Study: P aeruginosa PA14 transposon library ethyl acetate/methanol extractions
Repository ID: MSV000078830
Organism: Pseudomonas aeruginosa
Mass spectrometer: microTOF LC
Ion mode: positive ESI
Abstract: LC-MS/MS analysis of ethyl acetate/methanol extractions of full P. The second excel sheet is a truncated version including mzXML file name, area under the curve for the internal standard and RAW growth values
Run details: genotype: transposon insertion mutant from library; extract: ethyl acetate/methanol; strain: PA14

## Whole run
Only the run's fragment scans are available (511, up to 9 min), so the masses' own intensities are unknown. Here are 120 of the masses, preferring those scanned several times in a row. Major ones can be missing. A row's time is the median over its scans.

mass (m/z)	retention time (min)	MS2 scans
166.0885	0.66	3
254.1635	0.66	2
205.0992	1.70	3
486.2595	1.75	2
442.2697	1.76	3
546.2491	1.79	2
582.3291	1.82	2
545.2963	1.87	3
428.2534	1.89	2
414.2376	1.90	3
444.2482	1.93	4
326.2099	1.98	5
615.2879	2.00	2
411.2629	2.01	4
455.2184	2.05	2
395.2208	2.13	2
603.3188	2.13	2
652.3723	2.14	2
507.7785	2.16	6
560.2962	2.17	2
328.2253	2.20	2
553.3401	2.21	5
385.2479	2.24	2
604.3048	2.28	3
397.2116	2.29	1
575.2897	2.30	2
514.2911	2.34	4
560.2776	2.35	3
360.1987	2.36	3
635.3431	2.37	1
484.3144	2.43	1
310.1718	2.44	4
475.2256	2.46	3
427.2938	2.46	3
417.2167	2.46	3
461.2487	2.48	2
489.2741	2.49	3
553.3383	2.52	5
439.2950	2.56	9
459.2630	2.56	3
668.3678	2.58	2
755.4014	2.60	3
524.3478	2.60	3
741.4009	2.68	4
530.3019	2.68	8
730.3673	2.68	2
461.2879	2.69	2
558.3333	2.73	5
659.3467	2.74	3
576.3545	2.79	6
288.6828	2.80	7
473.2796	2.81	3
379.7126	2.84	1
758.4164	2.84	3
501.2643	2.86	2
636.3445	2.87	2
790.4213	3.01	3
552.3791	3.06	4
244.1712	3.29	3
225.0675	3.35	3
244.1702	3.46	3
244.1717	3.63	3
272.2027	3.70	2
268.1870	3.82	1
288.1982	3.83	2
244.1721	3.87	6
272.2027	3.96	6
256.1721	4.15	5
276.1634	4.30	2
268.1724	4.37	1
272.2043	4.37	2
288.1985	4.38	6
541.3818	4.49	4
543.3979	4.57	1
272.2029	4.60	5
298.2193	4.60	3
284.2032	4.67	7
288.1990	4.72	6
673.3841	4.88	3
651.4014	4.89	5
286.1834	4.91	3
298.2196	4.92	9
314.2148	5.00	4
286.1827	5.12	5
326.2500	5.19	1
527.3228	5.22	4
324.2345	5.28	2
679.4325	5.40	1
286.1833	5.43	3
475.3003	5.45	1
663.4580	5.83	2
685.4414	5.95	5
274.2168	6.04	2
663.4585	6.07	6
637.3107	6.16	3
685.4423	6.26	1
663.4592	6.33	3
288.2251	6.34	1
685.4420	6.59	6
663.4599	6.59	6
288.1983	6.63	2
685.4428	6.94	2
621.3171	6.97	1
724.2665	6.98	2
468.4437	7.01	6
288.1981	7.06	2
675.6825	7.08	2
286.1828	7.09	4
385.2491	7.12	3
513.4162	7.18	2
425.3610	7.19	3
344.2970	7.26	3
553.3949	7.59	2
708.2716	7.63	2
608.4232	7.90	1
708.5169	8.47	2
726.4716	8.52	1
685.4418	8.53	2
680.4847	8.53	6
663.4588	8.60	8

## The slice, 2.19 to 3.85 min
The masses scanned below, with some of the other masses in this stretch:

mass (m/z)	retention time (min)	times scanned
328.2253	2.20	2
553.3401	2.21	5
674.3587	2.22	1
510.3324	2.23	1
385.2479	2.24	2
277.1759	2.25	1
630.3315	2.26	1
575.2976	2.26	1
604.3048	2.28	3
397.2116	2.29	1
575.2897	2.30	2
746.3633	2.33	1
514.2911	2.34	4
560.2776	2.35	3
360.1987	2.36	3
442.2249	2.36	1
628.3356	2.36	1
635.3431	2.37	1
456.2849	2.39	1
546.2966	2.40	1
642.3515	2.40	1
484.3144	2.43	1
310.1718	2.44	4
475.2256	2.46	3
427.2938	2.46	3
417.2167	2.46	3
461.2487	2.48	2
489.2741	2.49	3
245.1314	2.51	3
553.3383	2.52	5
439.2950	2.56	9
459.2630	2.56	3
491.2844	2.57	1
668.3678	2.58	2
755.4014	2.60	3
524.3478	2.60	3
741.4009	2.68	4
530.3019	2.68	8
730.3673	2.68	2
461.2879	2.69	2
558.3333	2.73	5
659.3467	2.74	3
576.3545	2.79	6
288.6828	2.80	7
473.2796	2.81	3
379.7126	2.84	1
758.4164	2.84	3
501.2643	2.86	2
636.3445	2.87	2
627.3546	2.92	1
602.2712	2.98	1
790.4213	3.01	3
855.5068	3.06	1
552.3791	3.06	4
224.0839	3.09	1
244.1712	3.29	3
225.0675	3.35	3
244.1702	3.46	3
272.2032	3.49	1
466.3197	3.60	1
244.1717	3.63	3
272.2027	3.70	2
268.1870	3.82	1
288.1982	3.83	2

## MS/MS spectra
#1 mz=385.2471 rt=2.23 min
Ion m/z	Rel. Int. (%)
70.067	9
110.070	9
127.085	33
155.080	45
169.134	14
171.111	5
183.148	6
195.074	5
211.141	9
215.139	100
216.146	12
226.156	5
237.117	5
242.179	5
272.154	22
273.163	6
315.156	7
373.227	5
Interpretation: Likely formula C18H32N4O5 ([M+H]+, ion C18H33N4O5+). Estimated probability 0.91. Class: Polypeptides.
Peak formulas, by exact mass: m/z 110.070 C5H8N3+ | m/z 155.080 C7H11N2O2+ | m/z 169.134 C9H17N2O+ | m/z 171.111 C8H15N2O2+ | m/z 183.148 C10H19N2O+ | m/z 211.141 C6H19N4O4+ (C12H14O lost) | m/z 215.139 C10H19N2O3+ (C8H14N2O2 lost) | m/z 226.156 C11H20N3O2+ (C7H13NO3 lost) | m/z 237.117 C7H17N4O5+ (C11H16 lost) | m/z 273.163 C16H21N2O2+
Candidates for C18H32N4O5 [M+H]+, with the chance of each: CC(C)CC(N)C(=O)NCC(=O)N1CCCC1C(=O)NC(C(=O)O)C(C)C (in silico), p=9% | CCC(C)C(N)C(=O)NCC(=O)N1CCCC1C(=O)NC(C(=O)O)C(C)C (in silico), p=7% | something else, p=84%

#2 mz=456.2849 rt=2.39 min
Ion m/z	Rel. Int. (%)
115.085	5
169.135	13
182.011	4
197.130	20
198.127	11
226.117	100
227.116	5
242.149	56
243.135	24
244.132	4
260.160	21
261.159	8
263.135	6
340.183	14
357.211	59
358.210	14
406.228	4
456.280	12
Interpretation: Likely formula C21H37N5O6 ([M+H]+, ion C21H38N5O6+). Estimated probability 0.96.
Peak formulas, by exact mass: m/z 169.135 C9H17N2O+ | m/z 198.127 C14H16N+ | m/z 242.149 C11H20N3O3+ | m/z 260.160 C11H22N3O4+ (C10H16N2O2 lost) | m/z 263.135 C9H19N4O5+ (C12H19NO lost) | m/z 340.183 C16H26N3O5+ (C5H12N2O lost) | m/z 357.211 C16H29N4O5+ (C5H9NO lost) | m/z 456.280 C21H38N5O6+ precursor
Candidates for C21H37N5O6 [M+H]+, with the chance of each: CC(C)CC(NC(=O)C(CCC(N)=O)NC(=O)C1CCCN1C(=O)C(N)C(C)C)C(=O)O (in silico), p=15% | CCC(C)C(NC(=O)C(CCC(N)=O)NC(=O)C1CCCN1C(=O)C(N)C(C)C)C(=O)O (in silico), p=5% | something else, p=80%

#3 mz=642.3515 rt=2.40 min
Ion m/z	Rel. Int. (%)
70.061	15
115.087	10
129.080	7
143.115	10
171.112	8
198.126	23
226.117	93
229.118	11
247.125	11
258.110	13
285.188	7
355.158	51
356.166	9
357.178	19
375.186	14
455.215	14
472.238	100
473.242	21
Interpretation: Likely formula C28H47N7O10 ([M+H]+, ion C28H48N7O10+). Estimated probability 0.94. Class: Polypeptides.
Peak formulas, by exact mass: m/z 115.087 C5H11N2O+ | m/z 171.112 C8H15N2O2+ | m/z 226.117 C10H16N3O3+ | m/z 247.125 C17H15N2+
Candidates for C28H47N7O10 [M+H]+, with the chance of each: CCC(C)C(NC(=O)CN)C(=O)N1CCCC1C(=O)NC(CCC(N)=O)C(=O)NC(CCC(=O)O)C(=O)NC(C(=O)O)C(C)C (in silico), p=10% | something else, p=90%

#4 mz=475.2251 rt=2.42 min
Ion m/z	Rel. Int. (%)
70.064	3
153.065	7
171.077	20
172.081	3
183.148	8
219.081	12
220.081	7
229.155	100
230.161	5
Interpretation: Ion formula C20H35N4O7S+; adduct and structure open. Estimated probability 1.00.
Peak formulas, by exact mass: m/z 153.065 C7H9N2O2+ | m/z 171.077 C7H11N2O3+ | m/z 183.148 C10H19N2O+ | m/z 229.155 C11H21N2O3+

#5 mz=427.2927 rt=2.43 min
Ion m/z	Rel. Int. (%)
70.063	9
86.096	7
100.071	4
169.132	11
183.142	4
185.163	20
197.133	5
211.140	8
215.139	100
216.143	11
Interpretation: Likely formula C21H38N4O5 ([M+H]+, ion C21H39N4O5+). Estimated probability 0.93.
Peak formulas, by exact mass: m/z 70.063 C4H8N+ | m/z 86.096 C5H12N+ | m/z 169.132 C9H17N2O+ | m/z 185.163 C10H21N2O+ | m/z 197.133 C15H17+ | m/z 211.140 C6H19N4O4+ | m/z 215.139 C10H19N2O3+

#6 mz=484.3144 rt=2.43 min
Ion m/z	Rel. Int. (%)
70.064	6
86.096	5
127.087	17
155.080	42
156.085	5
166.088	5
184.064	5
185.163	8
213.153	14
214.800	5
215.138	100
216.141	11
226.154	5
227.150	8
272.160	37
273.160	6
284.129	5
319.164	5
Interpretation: Likely formula C23H41N5O6 ([M+H]+, ion C23H42N5O6+). Estimated probability 0.92.
Peak formulas, by exact mass: m/z 70.064 C4H8N+ | m/z 86.096 C5H12N+ | m/z 127.087 C6H11N2O+ | m/z 226.154 C11H20N3O2+ | m/z 227.150 C10H19N4O2+ | m/z 272.160 C12H22N3O4+ | m/z 319.164 C12H23N4O6+ (C11H19N lost)
Candidates for C23H41N5O6 [M+H]+, with the chance of each: CC(C)CC(NC(=O)C(N)C(C)C)C(=O)NCC(=O)N1CCCC1C(=O)NC(C(=O)O)C(C)C, p=47% | CCC(C)C(NC(=O)C(N)C(C)C)C(=O)NCC(=O)N1CCCC1C(=O)NC(C(=O)O)C(C)C (in silico), p=4% | CCC(C)C(N)C(=O)NC(C(=O)NCC(=O)N1CCCC1C(=O)NC(C(=O)O)C(C)C)C(C)C (in silico), p=4% | something else, p=45%

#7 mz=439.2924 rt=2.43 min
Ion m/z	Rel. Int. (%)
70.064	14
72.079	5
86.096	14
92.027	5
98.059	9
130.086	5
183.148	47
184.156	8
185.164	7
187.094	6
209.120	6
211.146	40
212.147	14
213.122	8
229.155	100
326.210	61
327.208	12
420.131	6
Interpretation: Likely formula C22H38N4O5 ([M+H]+, ion C22H39N4O5+). Estimated probability 0.94.
Peak formulas, by exact mass: m/z 70.064 C4H8N+ | m/z 72.079 C4H10N+ | m/z 86.096 C5H12N+ | m/z 130.086 C6H12NO2+ | m/z 183.148 C10H19N2O+ | m/z 185.164 C10H21N2O+ | m/z 211.146 C11H19N2O2+ | m/z 229.155 C11H21N2O3+ | m/z 327.208 C20H27N2O2+
Candidates for C22H38N4O5 [M+H]+, with the chance of each: CC(C)CC(N)C(=O)N1CCCC1C(=O)N1CCCC1C(=O)NC(CC(C)C)C(=O)O, p=13% | CCC(C)C(N)C(=O)N1CCCC1C(=O)N1CCCC1C(=O)NC(CC(C)C)C(=O)O (in silico), p=6% | CCC(C)C(N)C(=O)N1CCCC1C(=O)N1CCCC1C(=O)NC(C(=O)O)C(C)CC (in silico), p=5% | CCC(C)C(NC(=O)C1CCCN1C(=O)C1CCCN1C(=O)C(N)CC(C)C)C(=O)O (in silico), p=4% | something else, p=72%

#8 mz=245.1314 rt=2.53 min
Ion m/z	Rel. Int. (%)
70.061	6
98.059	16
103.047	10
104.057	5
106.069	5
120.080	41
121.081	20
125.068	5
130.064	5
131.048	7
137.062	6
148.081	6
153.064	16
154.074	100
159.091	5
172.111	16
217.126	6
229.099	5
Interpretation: Tentatively cyclo(L-Phe-D-Pro), O=C1NC(Cc2ccccc2)C(=O)N2CCCC12 or a related isomer (C14H16N2O2, [M+H]+). Estimated probability 0.56.
Peak formulas, by exact mass: m/z 98.059 C5H8NO+ (C9H9NO lost) | m/z 120.080 C8H10N+ (C6H7NO2 lost) | m/z 130.064 C9H8N+ (C5H9NO2 lost) | m/z 131.048 C9H7O+ (C5H10N2O lost) | m/z 153.064 C7H9N2O2+ (C7H8 lost) | m/z 159.091 C10H11N2+ (C4H6O2 lost) | m/z 172.111 C12H14N+ (C2H3NO2 lost) | m/z 229.099 C13H13N2O2+ (CH4 lost)

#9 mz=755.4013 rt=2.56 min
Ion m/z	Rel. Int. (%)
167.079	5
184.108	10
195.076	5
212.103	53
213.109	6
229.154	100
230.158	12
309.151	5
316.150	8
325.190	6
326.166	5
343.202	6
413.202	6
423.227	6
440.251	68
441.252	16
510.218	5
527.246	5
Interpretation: Likely formula C33H54N8O12 ([M+H]+, ion C33H55N8O12+). Estimated probability 0.93.
Peak formulas, by exact mass: m/z 184.108 C8H14N3O2+ | m/z 212.103 C9H14N3O3+

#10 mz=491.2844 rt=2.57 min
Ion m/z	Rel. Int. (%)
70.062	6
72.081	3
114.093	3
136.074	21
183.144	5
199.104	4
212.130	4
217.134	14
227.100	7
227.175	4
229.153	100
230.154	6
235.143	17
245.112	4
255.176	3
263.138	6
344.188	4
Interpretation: Likely formula C25H38N4O6 ([M+H]+, ion C25H39N4O6+). Estimated probability 0.81.
Peak formulas, by exact mass: m/z 199.104 C4H15N4O5+ | m/z 217.134 C13H17N2O+ | m/z 227.100 C5H15N4O6+ | m/z 227.175 C12H23N2O2+ | m/z 229.153 C11H21N2O3+
Candidates for C25H38N4O6 [M+H]+, with the chance of each: tyrosyl-l-valyl-l-prolyl-l-leucine, CC(C)CC(NC(=O)C1CCCN1C(=O)C(NC(=O)C(N)Cc1ccc(O)cc1)C(C)C)C(=O)O, p=16% | CCC(C)C(NC(=O)C1CCCN1C(=O)C(NC(=O)C(N)Cc1ccc(O)cc1)C(C)C)C(=O)O (in silico), p=4% | something else, p=80%

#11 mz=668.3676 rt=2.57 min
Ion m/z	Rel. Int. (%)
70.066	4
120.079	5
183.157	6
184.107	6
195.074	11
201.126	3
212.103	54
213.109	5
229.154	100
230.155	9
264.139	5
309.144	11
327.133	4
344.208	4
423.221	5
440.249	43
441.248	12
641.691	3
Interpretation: Likely formula C30H49N7O10 ([M+H]+, ion C30H50N7O10+). Estimated probability 0.96. Class: Peptidomimetics.
Peak formulas, by exact mass: m/z 120.079 C8H10N+ | m/z 184.107 C8H14N3O2+ | m/z 212.103 C9H14N3O3+ | m/z 229.154 C11H21N2O3+

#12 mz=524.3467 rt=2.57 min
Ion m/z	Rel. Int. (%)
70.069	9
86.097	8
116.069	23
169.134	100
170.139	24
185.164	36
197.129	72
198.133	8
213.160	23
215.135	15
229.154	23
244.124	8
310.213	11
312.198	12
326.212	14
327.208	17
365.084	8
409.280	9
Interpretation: Tentatively CC(C)CC(NC(=O)C(N)C(C)C)C(=O)N1CCCC1C(=O)NC(C(=O)N1CCCC1C(=O)O)C(C)C or a related isomer (C26H45N5O6, [M+H]+). Estimated probability 0.54. Class: Polypeptides. This scan alone may not settle the call.
Peak formulas, by exact mass: m/z 86.097 C5H12N+ | m/z 169.134 C9H17N2O+ | m/z 185.164 C10H21N2O+ | m/z 197.129 C10H17N2O2+ | m/z 213.160 C11H21N2O2+ | m/z 229.154 C11H21N2O3+ | m/z 244.124 C5H18N5O6+ | m/z 310.213 C16H28N3O3+ | m/z 409.280 C21H37N4O4+ (C5H9NO2 lost)

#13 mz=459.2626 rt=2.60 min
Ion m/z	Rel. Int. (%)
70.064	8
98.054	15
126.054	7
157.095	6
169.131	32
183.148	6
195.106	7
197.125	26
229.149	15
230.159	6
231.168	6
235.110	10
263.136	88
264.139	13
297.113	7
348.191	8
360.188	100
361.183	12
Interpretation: Likely formula C24H34N4O5 ([M+H]+, ion C24H35N4O5+). This scan alone may not settle the call. Estimated probability 0.70.
Peak formulas, by exact mass: m/z 70.064 C4H8N+ | m/z 183.148 C10H19N2O+ | m/z 197.125 C5H17N4O4+ | m/z 231.168 C11H23N2O3+ | m/z 297.113 C18H17O4+ (C6H18N4O lost) | m/z 348.191 C18H26N3O4+ (C6H9NO lost) | m/z 360.188 C19H26N3O4+ (C5H9NO lost) | m/z 361.183 C18H25N4O4+ (C6H10O lost)
Candidates for C24H34N4O5 [M+H]+, with the chance of each: CC(C)C(N)C(=O)N1CCCC1C(=O)N1CCCC1C(=O)NC(Cc1ccccc1)C(=O)O (in silico), p=9% | CC(C)C(NC(=O)C1CCCN1)C(=O)N1CCCC1C(=O)NC(Cc1ccccc1)C(=O)O (in silico), p=4% | CC(C)C(N)C(=O)N1CCCC1C(=O)NC(Cc1ccccc1)C(=O)N1CCCC1C(=O)O (in silico), p=3% | something else, p=84%

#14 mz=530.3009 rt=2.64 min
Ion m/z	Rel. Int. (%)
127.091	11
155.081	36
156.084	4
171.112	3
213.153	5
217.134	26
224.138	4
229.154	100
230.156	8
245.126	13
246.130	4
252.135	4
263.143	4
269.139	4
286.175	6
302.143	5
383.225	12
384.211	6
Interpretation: Tentatively CCC(C)C(NC(=O)C1CCCN1C(=O)CNC(=O)C1CCCN1C(=O)C(N)Cc1ccccc1)C(=O)O or a related isomer (C27H39N5O6, [M+H]+). Estimated probability 0.52. Class: Polypeptides.
Peak formulas, by exact mass: m/z 155.081 C7H11N2O2+ | m/z 217.134 C13H17N2O+ | m/z 224.138 C11H18N3O2+ | m/z 229.154 C11H21N2O3+ | m/z 302.143 C11H20N5O5+
Candidates for C27H39N5O6 [M+H]+, with the chance of each: CCC(C)C(NC(=O)C1CCCN1C(=O)CNC(=O)C1CCCN1C(=O)C(N)Cc1ccccc1)C(=O)O, p=36% | CC(C)CC(NC(=O)C1CCCN1C(=O)CNC(=O)C1CCCN1C(=O)C(N)Cc1ccccc1)C(=O)O (in silico), p=8% | CCC(C)C(NC(=O)C1CCCN1C(=O)C(Cc1ccccc1)NC(=O)C1CCCN1C(=O)CN)C(=O)O, p=4% | something else, p=52%

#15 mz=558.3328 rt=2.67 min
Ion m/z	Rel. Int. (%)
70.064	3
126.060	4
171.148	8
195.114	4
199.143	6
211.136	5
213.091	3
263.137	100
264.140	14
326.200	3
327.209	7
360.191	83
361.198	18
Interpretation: Likely CC(C)C(N)C(=O)NC(C(=O)N1CCCC1C(=O)N1CCCC1C(=O)NC(Cc1ccccc1)C(=O)O)C(C)C or a close isomer (C29H43N5O6, [M+H]+). Estimated probability 0.76. Class: Polypeptides.
Peak formulas, by exact mass: m/z 195.114 C10H15N2O2+ | m/z 327.209 C20H27N2O2+ | m/z 361.198 C21H29O5+ (C8H15N5O lost)

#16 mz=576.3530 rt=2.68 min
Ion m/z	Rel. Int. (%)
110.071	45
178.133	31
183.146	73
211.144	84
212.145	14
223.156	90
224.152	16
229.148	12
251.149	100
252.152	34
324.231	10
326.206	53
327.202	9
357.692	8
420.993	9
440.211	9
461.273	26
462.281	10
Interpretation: Likely formula C28H45N7O6 ([M+H]+, ion C28H46N7O6+). Estimated probability 0.95. Class: Polypeptides.
Peak formulas, by exact mass: m/z 110.071 C5H8N3+ | m/z 178.133 C10H16N3+ | m/z 211.144 C11H19N2O2+ | m/z 224.152 C10H18N5O+ | m/z 461.273 C24H37N4O5+ (C4H9N3O lost)

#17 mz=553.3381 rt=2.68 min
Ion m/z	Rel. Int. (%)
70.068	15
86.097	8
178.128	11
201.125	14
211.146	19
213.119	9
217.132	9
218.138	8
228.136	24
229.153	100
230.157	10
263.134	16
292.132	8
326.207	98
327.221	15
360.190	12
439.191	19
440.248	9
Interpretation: Tentatively CCC(C)C(NC(=O)C(N)CC(N)=O)C(=O)N1CCCC1C(=O)N1CCCC1C(=O)NC(CC(C)C)C(=O)O or a related isomer (C26H44N6O7, [M+H]+). This scan alone may not settle the call. Estimated probability 0.52.
Peak formulas, by exact mass: m/z 86.097 C5H12N+ | m/z 178.128 C5H16N5O2+ | m/z 213.119 C5H17N4O5+ | m/z 229.153 C11H21N2O3+ | m/z 263.134 C9H19N4O5+ | m/z 439.191 C18H27N6O7+ (C8H18 lost) | m/z 440.248 C20H34N5O6+ (C6H11NO lost)
Candidates for C26H44N6O7 [M+H]+, with the chance of each: CCC(C)C(NC(=O)C(N)CC(N)=O)C(=O)N1CCCC1C(=O)N1CCCC1C(=O)NC(CC(C)C)C(=O)O, p=28% | CCC(C)C(NC(=O)C1CCCN1C(=O)C1CCCN1C(=O)C(NC(=O)C(N)CC(N)=O)C(C)CC)C(=O)O (in silico), p=8% | something else, p=64%

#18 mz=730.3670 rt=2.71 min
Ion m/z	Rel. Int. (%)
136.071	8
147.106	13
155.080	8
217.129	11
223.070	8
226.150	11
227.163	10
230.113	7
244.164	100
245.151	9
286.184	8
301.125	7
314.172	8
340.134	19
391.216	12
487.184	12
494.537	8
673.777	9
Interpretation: Likely formula C35H51N7O8S ([M+H]+, ion C35H52N7O8S+). This scan alone may not settle the call. Estimated probability 0.91.
Peak formulas, by exact mass: m/z 136.071 C3H10N3O3+ | m/z 217.129 C8H17N4O3+ | m/z 226.150 C6H20N5O4+ | m/z 244.164 C11H22N3O3+
Candidates for C35H51N7O8S [M+H]+, with the chance of each: CSCCC(NC(=O)C1CCC(=O)N1)C(=O)N1CCCC1C(=O)NC(Cc1ccccc1)C(=O)N1CCCC1C(=O)NC(CCCCN)C(=O)O (in silico), p=20% | something else, p=80%

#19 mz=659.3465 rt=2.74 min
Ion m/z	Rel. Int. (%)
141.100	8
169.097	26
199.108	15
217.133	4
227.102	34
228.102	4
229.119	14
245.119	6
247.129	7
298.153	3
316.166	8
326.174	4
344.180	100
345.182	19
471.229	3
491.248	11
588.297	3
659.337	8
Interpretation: Likely formula C32H46N6O9 ([M+H]+, ion C32H47N6O9+). Estimated probability 0.97.
Peak formulas, by exact mass: m/z 169.097 C8H13N2O2+ | m/z 199.108 C9H15N2O3+ | m/z 217.133 C13H17N2O+ | m/z 228.102 C14H14NO2+ | m/z 659.337 C32H47N6O9+ precursor
Candidates for C32H46N6O9 [M+H]+, with the chance of each: CC(N)C(=O)N1CCCC1C(=O)NC(Cc1ccccc1)C(=O)N1CCCC1C(=O)NC(CCC(=O)O)C(=O)NC(C(=O)O)C(C)C (in silico), p=22% | something else, p=78%

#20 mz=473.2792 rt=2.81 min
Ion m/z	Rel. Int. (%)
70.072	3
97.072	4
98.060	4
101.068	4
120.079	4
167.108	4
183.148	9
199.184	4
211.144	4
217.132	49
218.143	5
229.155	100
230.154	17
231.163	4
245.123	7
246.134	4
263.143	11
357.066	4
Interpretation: Likely formula C25H36N4O5 ([M+H]+, ion C25H37N4O5+). Estimated probability 0.93. Class: Polypeptides. This scan alone may not settle the call.
Peak formulas, by exact mass: m/z 183.148 C10H19N2O+ | m/z 229.155 C11H21N2O3+ | m/z 230.154 C15H20NO+ | m/z 245.123 C9H17N4O4+ | m/z 263.143 C19H19O+
Candidates for C25H36N4O5 [M+H]+, with the chance of each: CCC(C)C(NC(=O)C1CCCN1C(=O)C(Cc1ccccc1)NC(=O)C1CCCN1)C(=O)O (in silico), p=17% | CC(C)CC(NC(=O)C1CCCN1C(=O)C(Cc1ccccc1)NC(=O)C1CCCN1)C(=O)O (in silico), p=3% | something else, p=80%

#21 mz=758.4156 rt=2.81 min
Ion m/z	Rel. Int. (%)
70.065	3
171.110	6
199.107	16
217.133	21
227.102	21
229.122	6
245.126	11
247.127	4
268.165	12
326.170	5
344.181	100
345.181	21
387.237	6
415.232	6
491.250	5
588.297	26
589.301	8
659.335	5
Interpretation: Likely formula C37H55N7O10 ([M+H]+, ion C37H56N7O10+). Estimated probability 0.87. Class: Carboxylic acids and derivatives.
Peak formulas, by exact mass: m/z 199.107 C9H15N2O3+ | m/z 217.133 C13H17N2O+
Candidates for C37H55N7O10 [M+H]+, with the chance of each: CC(NC(=O)C(N)C(C)C)C(=O)N1CCCC1C(=O)NC(Cc1ccccc1)C(=O)N1CCCC1C(=O)NC(CCC(=O)O)C(=O)NC(C(=O)O)C(C)C (in silico), p=22% | something else, p=78%

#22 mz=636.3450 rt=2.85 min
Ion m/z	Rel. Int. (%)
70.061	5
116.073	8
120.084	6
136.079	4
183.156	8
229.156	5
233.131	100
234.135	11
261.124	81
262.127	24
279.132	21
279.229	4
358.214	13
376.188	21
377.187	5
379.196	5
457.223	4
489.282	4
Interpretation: Likely formula C34H45N5O7 ([M+H]+, ion C34H46N5O7+). Estimated probability 0.97.
Peak formulas, by exact mass: m/z 229.156 C11H21N2O3+ | m/z 261.124 C14H17N2O3+ | m/z 377.187 C23H25N2O3+ | m/z 379.196 C18H27N4O5+
Candidates for C34H45N5O7 [M+H]+, with the chance of each: CCC(C)C(NC(=O)C(N)Cc1ccccc1)C(=O)N1CCCC1C(=O)NC(Cc1ccc(O)cc1)C(=O)N1CCCC1C(=O)O (in silico), p=6% | CC(C)CC(NC(=O)C(N)Cc1ccccc1)C(=O)N1CCCC1C(=O)NC(Cc1ccc(O)cc1)C(=O)N1CCCC1C(=O)O (in silico), p=4% | something else, p=90%

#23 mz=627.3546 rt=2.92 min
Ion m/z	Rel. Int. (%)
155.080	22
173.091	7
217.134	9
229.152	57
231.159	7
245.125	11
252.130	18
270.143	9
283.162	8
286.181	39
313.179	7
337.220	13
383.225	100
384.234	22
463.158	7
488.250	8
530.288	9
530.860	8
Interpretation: Tentative composition C32H47N6O7+. Estimated probability 0.56.
Peak formulas, by exact mass: m/z 217.134 C13H17N2O+ | m/z 229.152 C11H21N2O3+ | m/z 245.125 C9H17N4O4+ | m/z 252.130 C7H18N5O5+ | m/z 286.181 C18H24NO2+ | m/z 530.288 C28H40N3O7+ (C4H7N3 lost)
Candidates for C32H46N6O7 [M+H]+, with the chance of each: Isoleucine, L-prolyl-phenylalanyl-prolylglycyl-prolyl-, CCC(C)C(NC(=O)C1CCCN1C(=O)CNC(=O)C1CCCN1C(=O)C(Cc1ccccc1)NC(=O)C1CCCN1)C(=O)O, p=39% | something else, p=61%

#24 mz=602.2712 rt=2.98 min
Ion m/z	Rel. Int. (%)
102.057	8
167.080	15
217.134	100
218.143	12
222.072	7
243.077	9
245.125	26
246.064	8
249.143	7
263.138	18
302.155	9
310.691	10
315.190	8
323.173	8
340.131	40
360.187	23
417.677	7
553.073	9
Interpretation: Likely formula C29H39N5O7S ([M+H]+, ion C29H40N5O7S+). This scan alone may not settle the call. Estimated probability 0.82.
Peak formulas, by exact mass: m/z 217.134 C13H17N2O+ | m/z 218.143 C8H20N5S+ | m/z 245.125 C9H17N4O4+ | m/z 263.138 C14H19N2O3+
Candidates for C29H39N5O7S [M+H]+, with the chance of each: CSCCC(NC(=O)C1CCC(=O)N1)C(=O)N1CCCC1C(=O)NC(Cc1ccccc1)C(=O)N1CCCC1C(=O)O (in silico), p=18% | something else, p=82%

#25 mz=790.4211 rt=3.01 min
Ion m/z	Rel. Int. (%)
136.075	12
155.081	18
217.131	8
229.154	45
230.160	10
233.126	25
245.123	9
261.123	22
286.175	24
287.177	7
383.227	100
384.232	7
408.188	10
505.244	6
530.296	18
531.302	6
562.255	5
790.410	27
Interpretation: Likely CCC(C)C(NC(=O)C1CCCN1C(=O)CNC(=O)C1CCCN1C(=O)C(Cc1ccccc1)NC(=O)C1CCCN1C(=O)C(N)Cc1ccc(O)cc1)C(=O)O or a close isomer (C41H55N7O9, [M+H]+). Estimated probability 0.70.
Peak formulas, by exact mass: m/z 136.075 C8H10NO+ | m/z 155.081 C7H11N2O2+ | m/z 229.154 C11H21N2O3+ | m/z 233.126 C8H17N4O4+ | m/z 245.123 C9H17N4O4+ | m/z 261.123 C14H17N2O3+ | m/z 790.410 C41H56N7O9+ precursor

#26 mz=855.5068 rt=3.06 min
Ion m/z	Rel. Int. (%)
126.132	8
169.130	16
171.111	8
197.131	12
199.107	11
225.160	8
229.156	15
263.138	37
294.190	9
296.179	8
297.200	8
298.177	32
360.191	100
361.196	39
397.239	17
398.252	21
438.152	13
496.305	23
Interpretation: Tentative composition C43H67N8O10+. This scan alone may not settle the call. Estimated probability 0.69.
Peak formulas, by exact mass: m/z 197.131 C15H17+
Candidates for C43H66N8O10 [M+H]+, with the chance of each: CC(C)C(NC(=O)C(NC(=O)C1CCCN1C(=O)C(N)C(C)O)C(C)C)C(=O)NC(C(=O)N1CCCC1C(=O)N1CCCC1C(=O)NC(Cc1ccccc1)C(=O)O)C(C)C, p=10% | something else, p=90%

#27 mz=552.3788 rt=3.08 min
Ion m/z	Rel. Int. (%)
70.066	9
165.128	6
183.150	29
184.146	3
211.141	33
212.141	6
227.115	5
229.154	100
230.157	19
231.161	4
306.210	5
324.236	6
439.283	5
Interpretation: Likely formula C28H49N5O6 ([M+H]+, ion C28H50N5O6+). Estimated probability 0.93.
Peak formulas, by exact mass: m/z 70.066 C4H8N+ | m/z 165.128 C11H17O+ | m/z 183.150 C10H19N2O+ | m/z 211.141 C6H19N4O4+ | m/z 229.154 C11H21N2O3+ | m/z 306.210 C18H28NO3+ | m/z 439.283 C23H39N2O6+ (C5H11N3 lost)
Candidates for C28H49N5O6 [M+H]+, with the chance of each: CC(C)CC(N)C(=O)N1CCCC1C(=O)NC(CC(C)C)C(=O)N1CCCC1C(=O)NC(CC(C)C)C(=O)O, p=17% | CCC(C)C(N)C(=O)N1CCCC1C(=O)NC(C(=O)N1CCCC1C(=O)NC(C(=O)O)C(C)CC)C(C)CC (in silico), p=16% | something else, p=67%

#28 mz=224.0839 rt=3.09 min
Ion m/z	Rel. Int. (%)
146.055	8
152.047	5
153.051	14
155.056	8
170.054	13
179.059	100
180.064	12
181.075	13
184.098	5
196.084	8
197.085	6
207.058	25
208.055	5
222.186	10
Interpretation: Likely formula C13H9N3O ([M+H]+, ion C13H10N3O+). This scan alone may not settle the call. Estimated probability 0.73.
Peak formulas, by exact mass: m/z 179.059 C12H7N2+ (CH3NO lost) | m/z 181.075 C12H9N2+ (HNCO lost)
Candidates for C13H9N3O [M+H]+, with the chance of each: phenazine-1-carboxamide, NC(=O)c1cccc2nc3ccccc3nc12, p=14% | something else, p=86%

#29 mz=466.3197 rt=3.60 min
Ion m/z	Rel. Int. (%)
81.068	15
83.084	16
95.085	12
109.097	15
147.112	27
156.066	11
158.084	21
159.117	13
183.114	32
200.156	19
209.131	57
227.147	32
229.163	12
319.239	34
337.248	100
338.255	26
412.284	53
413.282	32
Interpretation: Ion formula C26H44NO6+; adduct and structure open. Estimated probability 0.95.
Peak formulas, by exact mass: m/z 81.068 C6H9+ | m/z 83.084 C6H11+ | m/z 95.085 C7H11+ | m/z 156.066 C7H10NO3+ | m/z 159.117 C12H15+ | m/z 209.131 C16H17+ | m/z 319.239 C24H31+ | m/z 338.255 C16H36NO6+ (C10H8 lost) | m/z 412.284 C26H38NO3+ (3 H2O lost)

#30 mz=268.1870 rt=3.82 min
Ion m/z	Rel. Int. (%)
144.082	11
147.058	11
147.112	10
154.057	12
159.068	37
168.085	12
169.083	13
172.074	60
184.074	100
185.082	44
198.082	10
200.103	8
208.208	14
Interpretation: Probably not a sample metabolite as such: calcium adduct ion, CaC13H28N2O+. This scan alone may not settle the call. Estimated probability 0.62.

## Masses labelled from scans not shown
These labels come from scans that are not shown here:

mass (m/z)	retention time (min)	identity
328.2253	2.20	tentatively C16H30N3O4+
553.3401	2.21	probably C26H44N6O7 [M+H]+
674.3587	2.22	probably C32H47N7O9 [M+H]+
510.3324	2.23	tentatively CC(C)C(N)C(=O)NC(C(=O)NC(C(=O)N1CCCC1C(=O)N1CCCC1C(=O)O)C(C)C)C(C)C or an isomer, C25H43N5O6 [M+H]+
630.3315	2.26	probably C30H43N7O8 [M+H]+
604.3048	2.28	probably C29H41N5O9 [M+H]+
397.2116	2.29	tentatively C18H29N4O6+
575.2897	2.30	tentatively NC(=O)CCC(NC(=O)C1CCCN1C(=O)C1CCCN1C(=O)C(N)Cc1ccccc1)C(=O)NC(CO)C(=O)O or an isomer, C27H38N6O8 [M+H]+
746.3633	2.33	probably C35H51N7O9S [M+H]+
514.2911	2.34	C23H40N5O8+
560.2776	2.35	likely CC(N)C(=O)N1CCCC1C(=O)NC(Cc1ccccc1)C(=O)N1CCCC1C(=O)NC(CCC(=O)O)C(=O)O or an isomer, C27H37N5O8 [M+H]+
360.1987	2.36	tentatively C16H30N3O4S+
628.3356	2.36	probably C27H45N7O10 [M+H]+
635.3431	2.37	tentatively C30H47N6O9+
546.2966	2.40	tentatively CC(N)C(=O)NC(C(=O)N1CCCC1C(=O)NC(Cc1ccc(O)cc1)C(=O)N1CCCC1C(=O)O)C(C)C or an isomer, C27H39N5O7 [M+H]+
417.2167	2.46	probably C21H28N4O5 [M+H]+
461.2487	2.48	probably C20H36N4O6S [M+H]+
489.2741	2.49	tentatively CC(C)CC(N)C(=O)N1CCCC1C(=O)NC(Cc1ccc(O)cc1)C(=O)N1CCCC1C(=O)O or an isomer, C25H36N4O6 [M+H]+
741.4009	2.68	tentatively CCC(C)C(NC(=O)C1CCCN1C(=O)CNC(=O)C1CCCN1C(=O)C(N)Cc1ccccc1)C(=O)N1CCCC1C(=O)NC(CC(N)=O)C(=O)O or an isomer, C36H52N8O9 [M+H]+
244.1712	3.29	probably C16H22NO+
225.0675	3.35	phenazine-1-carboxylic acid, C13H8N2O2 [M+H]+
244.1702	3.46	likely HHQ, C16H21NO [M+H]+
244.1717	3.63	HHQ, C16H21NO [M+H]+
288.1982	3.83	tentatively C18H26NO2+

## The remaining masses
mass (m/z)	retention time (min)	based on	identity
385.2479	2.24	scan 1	probably C18H32N4O5 [M+H]+
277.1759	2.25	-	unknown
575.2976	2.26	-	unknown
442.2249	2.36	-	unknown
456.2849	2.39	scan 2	probably C21H37N5O6 [M+H]+
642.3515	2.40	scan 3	probably C28H47N7O10 [M+H]+
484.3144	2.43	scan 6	probably C23H41N5O6 [M+H]+
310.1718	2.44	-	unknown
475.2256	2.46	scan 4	C20H35N4O7S+
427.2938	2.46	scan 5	probably C21H38N4O5 [M+H]+
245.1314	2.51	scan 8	tentatively cyclo(L-Phe-D-Pro) or an isomer, C14H16N2O2 [M+H]+
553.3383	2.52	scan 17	tentatively CCC(C)C(NC(=O)C(N)CC(N)=O)C(=O)N1CCCC1C(=O)N1CCCC1C(=O)NC(CC(C)C)C(=O)O or an isomer, C26H44N6O7 [M+H]+
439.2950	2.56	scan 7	probably C22H38N4O5 [M+H]+
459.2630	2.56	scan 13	probably C24H34N4O5 [M+H]+
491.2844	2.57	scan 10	probably C25H38N4O6 [M+H]+
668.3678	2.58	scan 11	probably C30H49N7O10 [M+H]+
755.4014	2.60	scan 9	probably C33H54N8O12 [M+H]+
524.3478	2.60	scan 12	tentatively CC(C)CC(NC(=O)C(N)C(C)C)C(=O)N1CCCC1C(=O)NC(C(=O)N1CCCC1C(=O)O)C(C)C or an isomer, C26H45N5O6 [M+H]+
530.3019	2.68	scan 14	tentatively CCC(C)C(NC(=O)C1CCCN1C(=O)CNC(=O)C1CCCN1C(=O)C(N)Cc1ccccc1)C(=O)O or an isomer, C27H39N5O6 [M+H]+
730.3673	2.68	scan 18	probably C35H51N7O8S [M+H]+
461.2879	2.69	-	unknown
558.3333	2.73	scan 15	likely CC(C)C(N)C(=O)NC(C(=O)N1CCCC1C(=O)N1CCCC1C(=O)NC(Cc1ccccc1)C(=O)O)C(C)C or an isomer, C29H43N5O6 [M+H]+
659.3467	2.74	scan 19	probably C32H46N6O9 [M+H]+
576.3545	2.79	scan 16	probably C28H45N7O6 [M+H]+
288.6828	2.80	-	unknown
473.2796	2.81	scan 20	probably C25H36N4O5 [M+H]+
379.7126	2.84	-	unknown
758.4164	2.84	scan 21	probably C37H55N7O10 [M+H]+
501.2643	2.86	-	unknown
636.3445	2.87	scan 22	probably C34H45N5O7 [M+H]+
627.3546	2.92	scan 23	tentatively C32H47N6O7+
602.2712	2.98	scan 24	probably C29H39N5O7S [M+H]+
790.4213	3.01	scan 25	likely CCC(C)C(NC(=O)C1CCCN1C(=O)CNC(=O)C1CCCN1C(=O)C(Cc1ccccc1)NC(=O)C1CCCN1C(=O)C(N)Cc1ccc(O)cc1)C(=O)O or an isomer, C41H55N7O9 [M+H]+
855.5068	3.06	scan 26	tentatively C43H67N8O10+
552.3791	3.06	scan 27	probably C28H49N5O6 [M+H]+
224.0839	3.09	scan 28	probably C13H9N3O [M+H]+
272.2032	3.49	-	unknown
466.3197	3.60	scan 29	C26H44NO6+
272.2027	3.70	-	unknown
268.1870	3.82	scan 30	probably a calcium adduct ion